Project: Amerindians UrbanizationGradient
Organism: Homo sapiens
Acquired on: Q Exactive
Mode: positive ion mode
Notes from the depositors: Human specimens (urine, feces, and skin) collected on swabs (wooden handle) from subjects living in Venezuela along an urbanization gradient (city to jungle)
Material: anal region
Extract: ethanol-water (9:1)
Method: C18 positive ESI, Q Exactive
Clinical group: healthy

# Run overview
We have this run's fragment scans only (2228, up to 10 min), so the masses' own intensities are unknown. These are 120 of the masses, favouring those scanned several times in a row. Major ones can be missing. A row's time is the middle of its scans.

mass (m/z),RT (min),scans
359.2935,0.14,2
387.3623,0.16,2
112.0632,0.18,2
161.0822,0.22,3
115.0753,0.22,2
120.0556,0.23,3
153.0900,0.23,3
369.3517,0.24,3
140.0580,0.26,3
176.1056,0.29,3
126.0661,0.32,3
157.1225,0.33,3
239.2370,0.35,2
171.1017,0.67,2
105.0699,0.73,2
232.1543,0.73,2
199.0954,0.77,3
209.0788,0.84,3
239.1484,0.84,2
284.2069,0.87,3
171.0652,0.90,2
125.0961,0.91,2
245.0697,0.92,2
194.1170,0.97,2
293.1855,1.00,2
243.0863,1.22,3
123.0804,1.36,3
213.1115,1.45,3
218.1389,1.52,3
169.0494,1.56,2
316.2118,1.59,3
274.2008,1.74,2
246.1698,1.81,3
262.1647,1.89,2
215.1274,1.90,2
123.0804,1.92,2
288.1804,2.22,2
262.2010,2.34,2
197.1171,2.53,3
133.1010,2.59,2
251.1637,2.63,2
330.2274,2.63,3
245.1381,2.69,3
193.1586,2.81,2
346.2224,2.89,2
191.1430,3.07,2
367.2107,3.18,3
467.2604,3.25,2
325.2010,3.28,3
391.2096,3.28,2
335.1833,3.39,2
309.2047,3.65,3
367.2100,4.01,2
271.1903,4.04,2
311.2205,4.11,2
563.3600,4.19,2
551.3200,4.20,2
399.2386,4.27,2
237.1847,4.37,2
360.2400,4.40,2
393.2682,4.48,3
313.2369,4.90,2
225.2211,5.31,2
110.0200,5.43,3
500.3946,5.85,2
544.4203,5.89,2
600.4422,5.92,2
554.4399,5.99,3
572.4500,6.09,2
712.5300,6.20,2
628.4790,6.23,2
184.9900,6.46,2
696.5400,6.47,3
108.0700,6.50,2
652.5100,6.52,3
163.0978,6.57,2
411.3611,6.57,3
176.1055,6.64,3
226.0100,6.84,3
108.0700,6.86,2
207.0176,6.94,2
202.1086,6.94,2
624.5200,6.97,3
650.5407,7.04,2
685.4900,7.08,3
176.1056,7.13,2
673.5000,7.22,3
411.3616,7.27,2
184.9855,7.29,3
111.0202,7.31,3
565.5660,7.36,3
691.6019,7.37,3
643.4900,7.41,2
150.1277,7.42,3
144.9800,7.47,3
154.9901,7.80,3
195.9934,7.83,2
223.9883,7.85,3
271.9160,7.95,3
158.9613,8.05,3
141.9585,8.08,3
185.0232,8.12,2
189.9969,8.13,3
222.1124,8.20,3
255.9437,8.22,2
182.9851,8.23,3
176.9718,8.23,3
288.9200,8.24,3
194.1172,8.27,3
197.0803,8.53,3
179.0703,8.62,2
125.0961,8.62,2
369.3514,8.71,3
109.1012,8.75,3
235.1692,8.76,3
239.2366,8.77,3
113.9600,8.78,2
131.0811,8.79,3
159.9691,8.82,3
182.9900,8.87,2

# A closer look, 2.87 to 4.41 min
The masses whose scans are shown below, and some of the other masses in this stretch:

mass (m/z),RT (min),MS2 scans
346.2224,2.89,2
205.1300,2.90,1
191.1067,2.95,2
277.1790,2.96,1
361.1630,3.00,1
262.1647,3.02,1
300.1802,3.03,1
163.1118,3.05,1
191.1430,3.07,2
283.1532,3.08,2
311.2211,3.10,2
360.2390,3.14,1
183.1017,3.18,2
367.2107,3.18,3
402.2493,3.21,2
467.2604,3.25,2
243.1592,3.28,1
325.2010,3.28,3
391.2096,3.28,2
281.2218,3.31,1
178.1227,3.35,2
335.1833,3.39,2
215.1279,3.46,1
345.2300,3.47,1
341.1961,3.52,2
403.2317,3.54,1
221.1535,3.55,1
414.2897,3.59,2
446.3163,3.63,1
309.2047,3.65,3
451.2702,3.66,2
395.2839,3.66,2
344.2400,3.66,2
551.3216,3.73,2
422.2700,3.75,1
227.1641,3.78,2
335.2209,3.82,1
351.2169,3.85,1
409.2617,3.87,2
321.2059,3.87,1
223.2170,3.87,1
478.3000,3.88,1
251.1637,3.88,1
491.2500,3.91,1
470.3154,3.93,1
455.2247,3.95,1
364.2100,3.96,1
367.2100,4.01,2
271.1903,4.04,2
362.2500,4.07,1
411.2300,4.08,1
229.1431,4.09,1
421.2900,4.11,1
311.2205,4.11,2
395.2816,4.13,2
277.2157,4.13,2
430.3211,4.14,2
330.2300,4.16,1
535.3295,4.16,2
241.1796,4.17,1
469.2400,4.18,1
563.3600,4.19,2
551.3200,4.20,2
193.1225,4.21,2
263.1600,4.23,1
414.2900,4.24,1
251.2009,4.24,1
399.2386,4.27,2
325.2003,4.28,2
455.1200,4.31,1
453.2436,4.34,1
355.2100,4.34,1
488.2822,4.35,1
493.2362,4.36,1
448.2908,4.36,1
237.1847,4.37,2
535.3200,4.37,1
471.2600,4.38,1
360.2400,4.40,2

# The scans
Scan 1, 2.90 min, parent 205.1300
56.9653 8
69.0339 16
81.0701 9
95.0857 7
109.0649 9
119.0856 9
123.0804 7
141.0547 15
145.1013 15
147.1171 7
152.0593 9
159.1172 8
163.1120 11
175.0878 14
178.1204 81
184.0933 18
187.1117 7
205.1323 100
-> Best ion formula, uncertain: C10H18N2NaO+. Another ion of the same compound would help confirm this. Confidence 0.71.
Assigned peaks:
- 205.1323: C10H18N2NaO+ (precursor)
- 178.1204: C9H17NNaO+ (HCN lost)
- 119.0856: C9H11+
- 109.0649: C7H9O+ (C3H9N2Na lost)
- 95.0857: C7H11+
- 81.0701: C6H9+
- 69.0339: C4H5O+

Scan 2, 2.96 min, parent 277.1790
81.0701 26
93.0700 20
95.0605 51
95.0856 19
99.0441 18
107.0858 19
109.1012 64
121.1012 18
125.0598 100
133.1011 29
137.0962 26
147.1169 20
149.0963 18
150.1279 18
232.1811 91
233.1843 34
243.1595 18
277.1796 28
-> Ion formula C17H25O3+; adduct and structure open. This scan alone may not settle the call. Confidence 0.96.
Assigned peaks:
- 277.1796: C17H25O3+ (precursor)
- 149.0963: C10H13O+
- 147.1169: C11H15+
- 137.0962: C9H13O+
- 125.0598: C7H9O2+
- 109.1012: C8H13+
- 107.0858: C8H11+
- 99.0441: C5H7O2+
- 95.0856: C7H11+
- 93.0700: C7H9+
- 81.0701: C6H9+

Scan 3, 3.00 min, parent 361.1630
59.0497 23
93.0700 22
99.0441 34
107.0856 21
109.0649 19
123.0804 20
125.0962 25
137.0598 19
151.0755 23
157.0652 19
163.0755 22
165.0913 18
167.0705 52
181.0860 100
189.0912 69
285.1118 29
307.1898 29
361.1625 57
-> Possibly a dimer of the ion at 181.0860. Small ions: 109.0649 C7H9O+, 107.0856 C8H11+, 99.0441 C5H7O2+, 93.0700 C7H9+, 59.0497 C3H7O+. Formula candidates: C20H25O6+ 0.37. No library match.

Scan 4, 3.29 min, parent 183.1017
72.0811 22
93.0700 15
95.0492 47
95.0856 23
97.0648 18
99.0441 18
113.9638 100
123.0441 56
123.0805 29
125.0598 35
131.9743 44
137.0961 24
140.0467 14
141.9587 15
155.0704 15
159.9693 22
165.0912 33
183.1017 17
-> Ion C10H15O3+, likely [M+H]+ of C10H14O3; structure open. Confidence 0.80.
Assigned peaks:
- 183.1017: C10H15O3+ (precursor)
- 165.0912: C10H13O2+ (H2O lost)
- 155.0704: C8H11O3+ (C2H4 lost)
- 140.0467: C7H8O3+•
- 137.0961: C9H13O+ (CH2O2 lost)
- 125.0598: C7H9O2+ (C3H6O lost)
- 123.0441: C7H7O2+ (C3H8O lost)
- 99.0441: C5H7O2+ (C5H8O lost)
- 97.0648: C6H9O+ (C4H6O2 lost)
- 95.0856: C7H11+ (C3H4O3 lost)
- 95.0492: C6H7O+ (C4H8O2 lost)
- 93.0700: C7H9+ (C3H6O3 lost)

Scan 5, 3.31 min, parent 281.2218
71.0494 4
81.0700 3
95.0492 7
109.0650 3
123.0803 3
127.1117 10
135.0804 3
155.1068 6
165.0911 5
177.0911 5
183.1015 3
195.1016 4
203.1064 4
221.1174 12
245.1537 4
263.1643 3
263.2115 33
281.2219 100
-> Ion C16H29N2O2+, likely [M+H]+ of C16H28N2O2; structure open. Confidence 0.77.
Assigned peaks:
- 281.2219: C16H29N2O2+ (precursor)
- 263.2115: C16H27N2O+ (H2O lost)
- 165.0911: C10H13O2+
- 155.1068: C9H15O2+
- 135.0804: C9H11O+
- 127.1117: C8H15O+
- 109.0650: C7H9O+
- 95.0492: C6H7O+
- 81.0700: C6H9+
- 71.0494: C4H7O+

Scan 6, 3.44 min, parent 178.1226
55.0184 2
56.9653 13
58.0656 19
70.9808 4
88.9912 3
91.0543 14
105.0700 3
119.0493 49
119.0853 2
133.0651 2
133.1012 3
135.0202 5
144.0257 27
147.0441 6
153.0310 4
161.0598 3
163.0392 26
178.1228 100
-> Ion formula C11H16NO+; adduct and structure open. This scan alone may not settle the call. Confidence 0.98.
Structure candidates for C11H16NO [M]+, most likely first:
- 0.31 (3-formylphenyl)methyl-trimethylazanium, C[N+](C)(C)Cc1cccc(C=O)c1
- 0.25 (2-formylphenyl)methyl-trimethylazanium, C[N+](C)(C)Cc1ccccc1C=O
- 0.14 trimethyl(phenacyl)azanium, C[N+](C)(C)CC(=O)c1ccccc1
- 0.03 (4-formylphenyl)methyl-trimethylazanium, C[N+](C)(C)Cc1ccc(C=O)cc1
- 0.27 something else
Assigned peaks:
- 178.1228: C11H16NO+ (precursor)
- 119.0853: C9H11+ (C2H5NO lost)
- 119.0493: C8H7O+ (C3H9N lost)
- 105.0700: C8H9+ (C3H7NO lost)
- 91.0543: C7H7+ (C4H9NO lost)
- 58.0656: C3H8N+

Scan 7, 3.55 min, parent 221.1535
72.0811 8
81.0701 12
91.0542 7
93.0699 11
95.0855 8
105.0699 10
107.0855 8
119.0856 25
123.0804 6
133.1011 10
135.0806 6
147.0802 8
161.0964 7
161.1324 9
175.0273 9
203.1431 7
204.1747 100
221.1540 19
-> Ion C14H21O2+, likely [M+H]+ of C14H20O2; structure open. Much of the strong signal is not assigned to this ion.

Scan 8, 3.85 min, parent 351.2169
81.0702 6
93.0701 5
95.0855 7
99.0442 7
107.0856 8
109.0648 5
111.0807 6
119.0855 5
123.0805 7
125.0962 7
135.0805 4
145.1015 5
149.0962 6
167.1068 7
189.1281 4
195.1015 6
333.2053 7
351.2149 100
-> Ion C20H31O5+, likely [M+H]+ of C20H30O5; structure open. Confidence 0.78.
Assigned peaks:
- 351.2149: C20H31O5+ (precursor)
- 333.2053: C20H29O4+ (H2O lost)
- 195.1015: C11H15O3+
- 189.1281: C13H17O+
- 167.1068: C10H15O2+
- 149.0962: C10H13O+
- 145.1015: C11H13+
- 135.0805: C9H11O+
- 119.0855: C9H11+
- 111.0807: C7H11O+
- 109.0648: C7H9O+
- 107.0856: C8H11+
- 99.0442: C5H7O2+
- 95.0855: C7H11+
- 93.0701: C7H9+
- 81.0702: C6H9+

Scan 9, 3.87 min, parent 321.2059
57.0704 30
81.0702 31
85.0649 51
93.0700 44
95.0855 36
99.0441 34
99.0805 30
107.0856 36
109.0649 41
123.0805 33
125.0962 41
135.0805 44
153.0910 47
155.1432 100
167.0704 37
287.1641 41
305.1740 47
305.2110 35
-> Ion C19H29O4+, likely [M+H]+ of C19H28O4; structure open. Confidence 0.74.
Assigned peaks:
- 305.1740: C18H25O4+ (CH4 lost)
- 287.1641: C18H23O3+
- 167.0704: C9H11O3+
- 155.1432: C10H19O+
- 153.0910: C9H13O2+
- 135.0805: C9H11O+
- 109.0649: C7H9O+
- 107.0856: C8H11+
- 99.0805: C6H11O+
- 99.0441: C5H7O2+
- 95.0855: C7H11+
- 93.0700: C7H9+
- 85.0649: C5H9O+
- 81.0702: C6H9+
- 57.0704: C4H9+

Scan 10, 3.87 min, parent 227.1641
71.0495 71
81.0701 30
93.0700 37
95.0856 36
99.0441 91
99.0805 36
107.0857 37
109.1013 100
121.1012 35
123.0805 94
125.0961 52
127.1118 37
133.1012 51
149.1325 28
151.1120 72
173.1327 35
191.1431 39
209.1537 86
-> Ion C13H23O3+, likely [M+H]+ of C13H22O3; structure open. Confidence 0.94.
Structure candidates for C13H22O3 [M+H]+, most likely first:
- 0.18 6,6-dimethyl-2,5,10-undecanetrione, CC(=O)CCCC(C)(C)C(=O)CCC(C)=O
- 0.82 something else
Assigned peaks:
- 209.1537: C13H21O2+ (H2O lost)
- 191.1431: C13H19O+ (2 H2O lost)
- 173.1327: C13H17+ (3 H2O lost)
- 151.1120: C10H15O+ (C3H8O2 lost)
- 149.1325: C11H17+ (C2H6O3 lost)
- 127.1118: C8H15O+
- 109.1013: C8H13+
- 107.0857: C8H11+
- 99.0805: C6H11O+
- 99.0441: C5H7O2+
- 95.0856: C7H11+
- 93.0700: C7H9+
- 81.0701: C6H9+
- 71.0495: C4H7O+

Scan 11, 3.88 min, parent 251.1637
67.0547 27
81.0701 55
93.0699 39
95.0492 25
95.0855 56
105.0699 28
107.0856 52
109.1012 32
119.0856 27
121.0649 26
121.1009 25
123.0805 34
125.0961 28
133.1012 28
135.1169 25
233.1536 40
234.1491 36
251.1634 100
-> Ion formula C15H23O3+; adduct and structure open. This scan alone may not settle the call. Confidence 0.98.
Assigned peaks:
- 251.1634: C15H23O3+ (precursor)
- 233.1536: C15H21O2+ (H2O lost)
- 135.1169: C10H15+
- 121.0649: C8H9O+
- 119.0856: C9H11+
- 109.1012: C8H13+
- 107.0856: C8H11+
- 105.0699: C8H9+
- 95.0855: C7H11+
- 95.0492: C6H7O+
- 93.0699: C7H9+
- 81.0701: C6H9+
- 67.0547: C5H7+

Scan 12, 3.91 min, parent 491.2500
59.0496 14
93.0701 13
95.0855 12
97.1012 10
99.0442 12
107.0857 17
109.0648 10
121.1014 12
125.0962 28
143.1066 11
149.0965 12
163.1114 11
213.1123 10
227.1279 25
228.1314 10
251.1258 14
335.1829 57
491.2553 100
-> Small ions: 149.0965 C10H13O+, 109.0648 C7H9O+, 107.0857 C8H11+, 99.0442 C5H7O2+, 97.1012 C7H13+, 95.0855 C7H11+, 93.0701 C7H9+, 59.0496 C3H7O+. Formula candidates: C24H35N4O7+ 0.09. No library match.

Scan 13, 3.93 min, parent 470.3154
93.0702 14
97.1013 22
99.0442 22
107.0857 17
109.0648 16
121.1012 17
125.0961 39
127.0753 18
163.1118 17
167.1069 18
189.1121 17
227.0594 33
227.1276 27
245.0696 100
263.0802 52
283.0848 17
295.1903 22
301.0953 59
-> Small ions: 109.0648 C7H9O+, 107.0857 C8H11+, 99.0442 C5H7O2+, 97.1013 C7H13+, 93.0702 C7H9+. Formula: undetermined. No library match.

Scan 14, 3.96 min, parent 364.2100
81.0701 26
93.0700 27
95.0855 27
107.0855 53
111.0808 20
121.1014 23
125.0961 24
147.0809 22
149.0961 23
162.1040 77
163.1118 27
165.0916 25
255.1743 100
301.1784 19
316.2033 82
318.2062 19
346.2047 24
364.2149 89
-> Mass differences fit CH2O2 to 318.2062. Formula candidates: C20H30NO5+ 0.58. Top candidate: [M+H]+ of C20H29NO5. If C20H30NO5+: fragment formulas: 255.1743 C18H23O+, 165.0916 C10H13O2+, 163.1118 C11H15O+, 149.0961 C10H13O+, 147.0809 C10H11O+, 111.0808 C7H11O+, 107.0855 C8H11+, 95.0855 C7H11+, 93.0700 C7H9+, 81.0701 C6H9+. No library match.

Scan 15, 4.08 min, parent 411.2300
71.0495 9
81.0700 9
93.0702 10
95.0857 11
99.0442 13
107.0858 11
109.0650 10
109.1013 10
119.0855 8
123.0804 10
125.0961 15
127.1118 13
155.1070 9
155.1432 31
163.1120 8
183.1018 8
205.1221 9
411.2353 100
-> Small ions: 163.1120 C11H15O+, 155.1432 C10H19O+, 155.1070 C9H15O2+, 119.0855 C9H11+, 109.1013 C8H13+, 109.0650 C7H9O+, 107.0858 C8H11+, 99.0442 C5H7O2+, 95.0857 C7H11+, 93.0702 C7H9+, 81.0700 C6H9+, 71.0495 C4H7O+. Formula candidates: C29H31O2+ 0.11; C22H36O5P+ 0.10; C21H35N2O4S+ 0.09. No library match.

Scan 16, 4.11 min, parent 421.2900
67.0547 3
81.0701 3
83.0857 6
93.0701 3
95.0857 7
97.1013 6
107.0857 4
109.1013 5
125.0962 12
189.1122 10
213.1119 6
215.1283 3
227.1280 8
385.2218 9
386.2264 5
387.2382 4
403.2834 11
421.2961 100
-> Small ions: 109.1013 C8H13+, 107.0857 C8H11+, 97.1013 C7H13+, 95.0857 C7H11+, 93.0701 C7H9+, 83.0857 C6H11+, 81.0701 C6H9+, 67.0547 C5H7+. Formula: undetermined. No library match.

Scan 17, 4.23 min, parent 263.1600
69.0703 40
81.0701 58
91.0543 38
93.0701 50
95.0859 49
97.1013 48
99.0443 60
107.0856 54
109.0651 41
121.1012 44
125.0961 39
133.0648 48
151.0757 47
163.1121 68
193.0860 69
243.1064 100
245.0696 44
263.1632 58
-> Best ion formula, uncertain: C14H24NaO3+. The call may need more than this one scan. Confidence 0.59.
Assigned peaks:
- 263.1632: C14H24NaO3+ (precursor)
- 163.1121: C11H15O+
- 151.0757: C9H11O2+
- 133.0648: C9H9O+
- 109.0651: C7H9O+
- 107.0856: C8H11+
- 99.0443: C5H7O2+
- 97.1013: C7H13+
- 95.0859: C7H11+
- 93.0701: C7H9+
- 91.0543: C7H7+
- 81.0701: C6H9+
- 69.0703: C5H9+

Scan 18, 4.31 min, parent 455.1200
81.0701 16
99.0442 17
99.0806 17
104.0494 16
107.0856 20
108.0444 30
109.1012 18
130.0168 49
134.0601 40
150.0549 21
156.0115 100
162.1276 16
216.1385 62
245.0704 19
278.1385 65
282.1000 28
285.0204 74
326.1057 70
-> Small ions: 162.1276 C11H16N+, 109.1012 C8H13+, 108.0444 C6H6NO+, 107.0856 C8H11+, 104.0494 C7H6N+, 99.0806 C6H11O+, 99.0442 C5H7O2+, 81.0701 C6H9+. Formula candidates: C22H23N4O3S2+ 0.13. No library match.

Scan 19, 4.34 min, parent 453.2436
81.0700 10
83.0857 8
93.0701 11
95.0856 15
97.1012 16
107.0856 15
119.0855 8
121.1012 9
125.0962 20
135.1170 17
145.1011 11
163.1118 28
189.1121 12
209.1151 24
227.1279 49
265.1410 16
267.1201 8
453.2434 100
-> Best ion formula, uncertain: C22H38NaO8+. Another ion of the same compound would help confirm this. Confidence 0.79.
Assigned peaks:
- 453.2434: C22H38NaO8+ (precursor)
- 267.1201: C12H20NaO5+
- 265.1410: C13H22NaO4+
- 227.1279: C12H19O4+
- 209.1151: C10H18NaO3+
- 189.1121: C9H17O4+
- 163.1118: C11H15O+
- 145.1011: C11H13+
- 135.1170: C10H15+
- 119.0855: C9H11+
- 107.0856: C8H11+
- 97.1012: C7H13+
- 95.0856: C7H11+
- 93.0701: C7H9+
- 83.0857: C6H11+
- 81.0700: C6H9+

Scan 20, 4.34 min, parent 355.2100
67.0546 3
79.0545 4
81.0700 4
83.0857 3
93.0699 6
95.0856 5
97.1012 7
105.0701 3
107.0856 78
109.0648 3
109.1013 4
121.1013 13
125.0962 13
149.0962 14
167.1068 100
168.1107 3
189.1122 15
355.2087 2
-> Ion C19H31O6+, likely [M+H]+ of C19H30O6; structure open. Confidence 0.89.
Assigned peaks:
- 355.2087: C19H31O6+ (precursor)
- 189.1122: C9H17O4+
- 167.1068: C10H15O2+
- 149.0962: C10H13O+
- 107.0856: C8H11+
- 97.1012: C7H13+
- 95.0856: C7H11+
- 93.0699: C7H9+
- 81.0700: C6H9+

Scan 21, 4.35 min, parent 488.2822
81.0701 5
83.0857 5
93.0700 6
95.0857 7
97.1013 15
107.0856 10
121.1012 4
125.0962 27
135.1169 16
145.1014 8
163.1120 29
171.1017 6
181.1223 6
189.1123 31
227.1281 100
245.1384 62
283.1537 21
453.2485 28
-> Best ion formula, uncertain: C24H42NO9+. Another ion of the same compound would help confirm this. Confidence 0.61.
Assigned peaks:
- 453.2485: C24H37O8+ (H2O + NH3 lost)
- 283.1537: C15H23O5+
- 245.1384: C12H21O5+
- 227.1281: C12H19O4+
- 189.1123: C9H17O4+
- 181.1223: C11H17O2+
- 171.1017: C9H15O3+
- 163.1120: C11H15O+
- 145.1014: C11H13+
- 135.1169: C10H15+
- 107.0856: C8H11+
- 97.1013: C7H13+
- 95.0857: C7H11+
- 93.0700: C7H9+
- 83.0857: C6H11+
- 81.0701: C6H9+

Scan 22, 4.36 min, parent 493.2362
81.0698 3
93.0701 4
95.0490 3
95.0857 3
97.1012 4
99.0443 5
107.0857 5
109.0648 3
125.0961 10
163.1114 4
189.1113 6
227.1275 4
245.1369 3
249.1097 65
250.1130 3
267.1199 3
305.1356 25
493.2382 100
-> Small ions: 107.0857 C8H11+, 99.0443 C5H7O2+, 97.1012 C7H13+, 95.0857 C7H11+, 93.0701 C7H9+. Formula: undetermined. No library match.

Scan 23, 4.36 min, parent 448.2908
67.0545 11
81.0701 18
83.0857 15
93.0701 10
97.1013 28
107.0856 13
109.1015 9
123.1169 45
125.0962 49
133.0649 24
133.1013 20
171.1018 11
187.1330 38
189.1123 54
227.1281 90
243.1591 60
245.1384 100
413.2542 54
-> Best ion formula, uncertain: C22H42NO8+.
Assigned peaks:
- 413.2542: C22H37O7+ (H2O + NH3 lost)
- 245.1384: C12H21O5+
- 243.1591: C13H23O4+
- 227.1281: C12H19O4+
- 189.1123: C9H17O4+
- 187.1330: C10H19O3+
- 171.1018: C9H15O3+
- 133.0649: C9H9O+
- 123.1169: C9H15+
- 109.1015: C8H13+
- 107.0856: C8H11+
- 97.1013: C7H13+
- 93.0701: C7H9+
- 83.0857: C6H11+
- 81.0701: C6H9+
- 67.0545: C5H7+

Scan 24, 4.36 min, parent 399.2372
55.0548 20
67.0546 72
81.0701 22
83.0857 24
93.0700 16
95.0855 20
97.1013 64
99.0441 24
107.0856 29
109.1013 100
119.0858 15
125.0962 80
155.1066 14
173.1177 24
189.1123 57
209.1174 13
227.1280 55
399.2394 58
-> Best ion formula, uncertain: C21H35O7+. This scan alone may not settle the call. Confidence 0.73.
Assigned peaks:
- 399.2394: C21H35O7+ (precursor)
- 227.1280: C12H19O4+
- 209.1174: C12H17O3+
- 189.1123: C9H17O4+
- 173.1177: C9H17O3+
- 155.1066: C9H15O2+
- 119.0858: C9H11+
- 109.1013: C8H13+
- 107.0856: C8H11+
- 99.0441: C5H7O2+
- 97.1013: C7H13+
- 95.0855: C7H11+
- 93.0700: C7H9+
- 83.0857: C6H11+
- 81.0701: C6H9+
- 67.0546: C5H7+
- 55.0548: C4H7+

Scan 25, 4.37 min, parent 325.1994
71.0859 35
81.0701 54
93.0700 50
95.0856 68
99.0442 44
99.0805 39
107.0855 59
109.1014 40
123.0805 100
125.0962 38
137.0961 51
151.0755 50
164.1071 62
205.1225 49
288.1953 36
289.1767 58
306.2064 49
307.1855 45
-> Best ion formula, uncertain: C18H29O5+. This scan alone may not settle the call. Confidence 0.82.
Assigned peaks:
- 205.1225: C13H17O2+
- 151.0755: C9H11O2+
- 137.0961: C9H13O+
- 109.1014: C8H13+
- 107.0855: C8H11+
- 99.0805: C6H11O+
- 99.0442: C5H7O2+
- 95.0856: C7H11+
- 93.0700: C7H9+
- 81.0701: C6H9+
- 71.0859: C5H11+

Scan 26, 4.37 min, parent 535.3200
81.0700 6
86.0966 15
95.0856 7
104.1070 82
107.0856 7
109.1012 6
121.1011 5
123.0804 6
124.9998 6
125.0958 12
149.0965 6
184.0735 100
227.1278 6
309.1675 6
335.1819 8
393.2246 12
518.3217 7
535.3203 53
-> A weak lead: PC 18:2, C26H48NO8P, [M+H]+. What was isolated is the M+1 isotope of that ion. Confidence 0.52.

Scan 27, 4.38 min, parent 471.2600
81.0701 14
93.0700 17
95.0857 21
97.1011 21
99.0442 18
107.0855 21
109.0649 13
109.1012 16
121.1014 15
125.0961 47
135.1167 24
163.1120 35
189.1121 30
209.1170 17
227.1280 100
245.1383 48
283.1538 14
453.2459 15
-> Ion C24H39O9+, likely [M+H]+ of C24H38O9; structure open. Confidence 0.82.
Assigned peaks:
- 283.1538: C15H23O5+
- 245.1383: C12H21O5+
- 227.1280: C12H19O4+
- 209.1170: C12H17O3+
- 189.1121: C9H17O4+
- 163.1120: C11H15O+
- 135.1167: C10H15+
- 109.1012: C8H13+
- 109.0649: C7H9O+
- 107.0855: C8H11+
- 99.0442: C5H7O2+
- 97.1011: C7H13+
- 95.0857: C7H11+
- 93.0700: C7H9+
- 81.0701: C6H9+

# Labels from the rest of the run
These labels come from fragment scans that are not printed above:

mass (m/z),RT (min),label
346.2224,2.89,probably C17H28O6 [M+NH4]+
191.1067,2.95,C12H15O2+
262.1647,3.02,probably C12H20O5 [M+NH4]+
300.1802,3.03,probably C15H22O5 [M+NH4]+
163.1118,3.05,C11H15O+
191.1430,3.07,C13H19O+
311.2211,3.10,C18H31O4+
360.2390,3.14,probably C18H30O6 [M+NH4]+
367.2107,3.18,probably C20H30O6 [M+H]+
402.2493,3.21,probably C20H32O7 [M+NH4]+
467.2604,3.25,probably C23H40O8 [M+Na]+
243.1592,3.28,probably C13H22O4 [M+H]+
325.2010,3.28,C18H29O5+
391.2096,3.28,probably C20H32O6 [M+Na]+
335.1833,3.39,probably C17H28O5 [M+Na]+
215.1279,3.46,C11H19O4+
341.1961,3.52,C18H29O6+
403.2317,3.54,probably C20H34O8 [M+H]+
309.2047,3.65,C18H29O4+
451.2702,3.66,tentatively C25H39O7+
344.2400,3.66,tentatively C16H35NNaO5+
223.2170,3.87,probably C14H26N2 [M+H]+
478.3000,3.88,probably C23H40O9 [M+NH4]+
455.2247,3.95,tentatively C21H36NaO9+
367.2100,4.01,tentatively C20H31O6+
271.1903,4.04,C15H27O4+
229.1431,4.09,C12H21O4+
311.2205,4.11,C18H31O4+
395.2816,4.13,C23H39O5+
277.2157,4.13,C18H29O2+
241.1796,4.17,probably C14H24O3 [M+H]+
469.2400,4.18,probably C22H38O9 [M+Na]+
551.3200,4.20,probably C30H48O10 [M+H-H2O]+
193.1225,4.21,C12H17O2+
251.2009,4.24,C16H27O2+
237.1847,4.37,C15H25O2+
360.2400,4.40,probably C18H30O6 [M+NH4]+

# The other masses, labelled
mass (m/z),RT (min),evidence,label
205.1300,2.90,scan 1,tentatively C10H18N2NaO+
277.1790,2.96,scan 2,probably C17H25O3+
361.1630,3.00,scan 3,not assigned
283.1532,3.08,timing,probably [M+H]+ of the molecule that gives 300.1802 (C15H22O5)
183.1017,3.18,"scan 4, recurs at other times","probably C10H14O3 [M+H]+ (perhaps background, or a peak's tail)"
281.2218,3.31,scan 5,probably C16H28N2O2 [M+H]+
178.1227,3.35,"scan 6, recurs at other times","probably C11H16NO+ (perhaps background, or a peak's tail)"
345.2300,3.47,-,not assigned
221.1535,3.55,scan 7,probably C14H20O2 [M+H]+ (the spectrum may be mixed)
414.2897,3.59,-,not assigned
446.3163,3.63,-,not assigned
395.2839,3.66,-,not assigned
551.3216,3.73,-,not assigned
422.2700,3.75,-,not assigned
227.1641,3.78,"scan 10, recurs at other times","probably C13H22O3 [M+H]+ (perhaps background, or a peak's tail)"
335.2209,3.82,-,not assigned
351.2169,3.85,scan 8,probably C20H30O5 [M+H]+
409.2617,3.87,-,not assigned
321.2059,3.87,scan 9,probably C19H28O4 [M+H]+
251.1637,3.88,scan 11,probably C15H23O3+
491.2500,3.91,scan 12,not assigned
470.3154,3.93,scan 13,not assigned
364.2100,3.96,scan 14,not assigned
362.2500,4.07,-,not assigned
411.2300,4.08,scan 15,not assigned
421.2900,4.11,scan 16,not assigned
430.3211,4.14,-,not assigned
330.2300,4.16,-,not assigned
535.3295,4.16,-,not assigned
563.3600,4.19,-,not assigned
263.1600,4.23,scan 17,tentatively C14H24NaO3+
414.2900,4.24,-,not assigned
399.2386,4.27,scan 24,tentatively C21H35O7+
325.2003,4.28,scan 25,tentatively C18H29O5+
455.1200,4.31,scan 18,not assigned
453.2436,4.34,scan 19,tentatively C22H38NaO8+
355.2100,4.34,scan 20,probably C19H30O6 [M+H]+
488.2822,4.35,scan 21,tentatively C24H42NO9+
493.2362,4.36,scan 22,not assigned
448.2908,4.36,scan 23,tentatively C22H42NO8+
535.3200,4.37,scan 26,perhaps an isotope peak of C26H49NO8P+
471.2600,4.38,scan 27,probably C24H38O9 [M+H]+

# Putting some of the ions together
- At 3.03 min, 2 masses probably come from one molecule, C15H22O5: 300.1802 [M+NH4]+ and 283.1532 [M+H]+.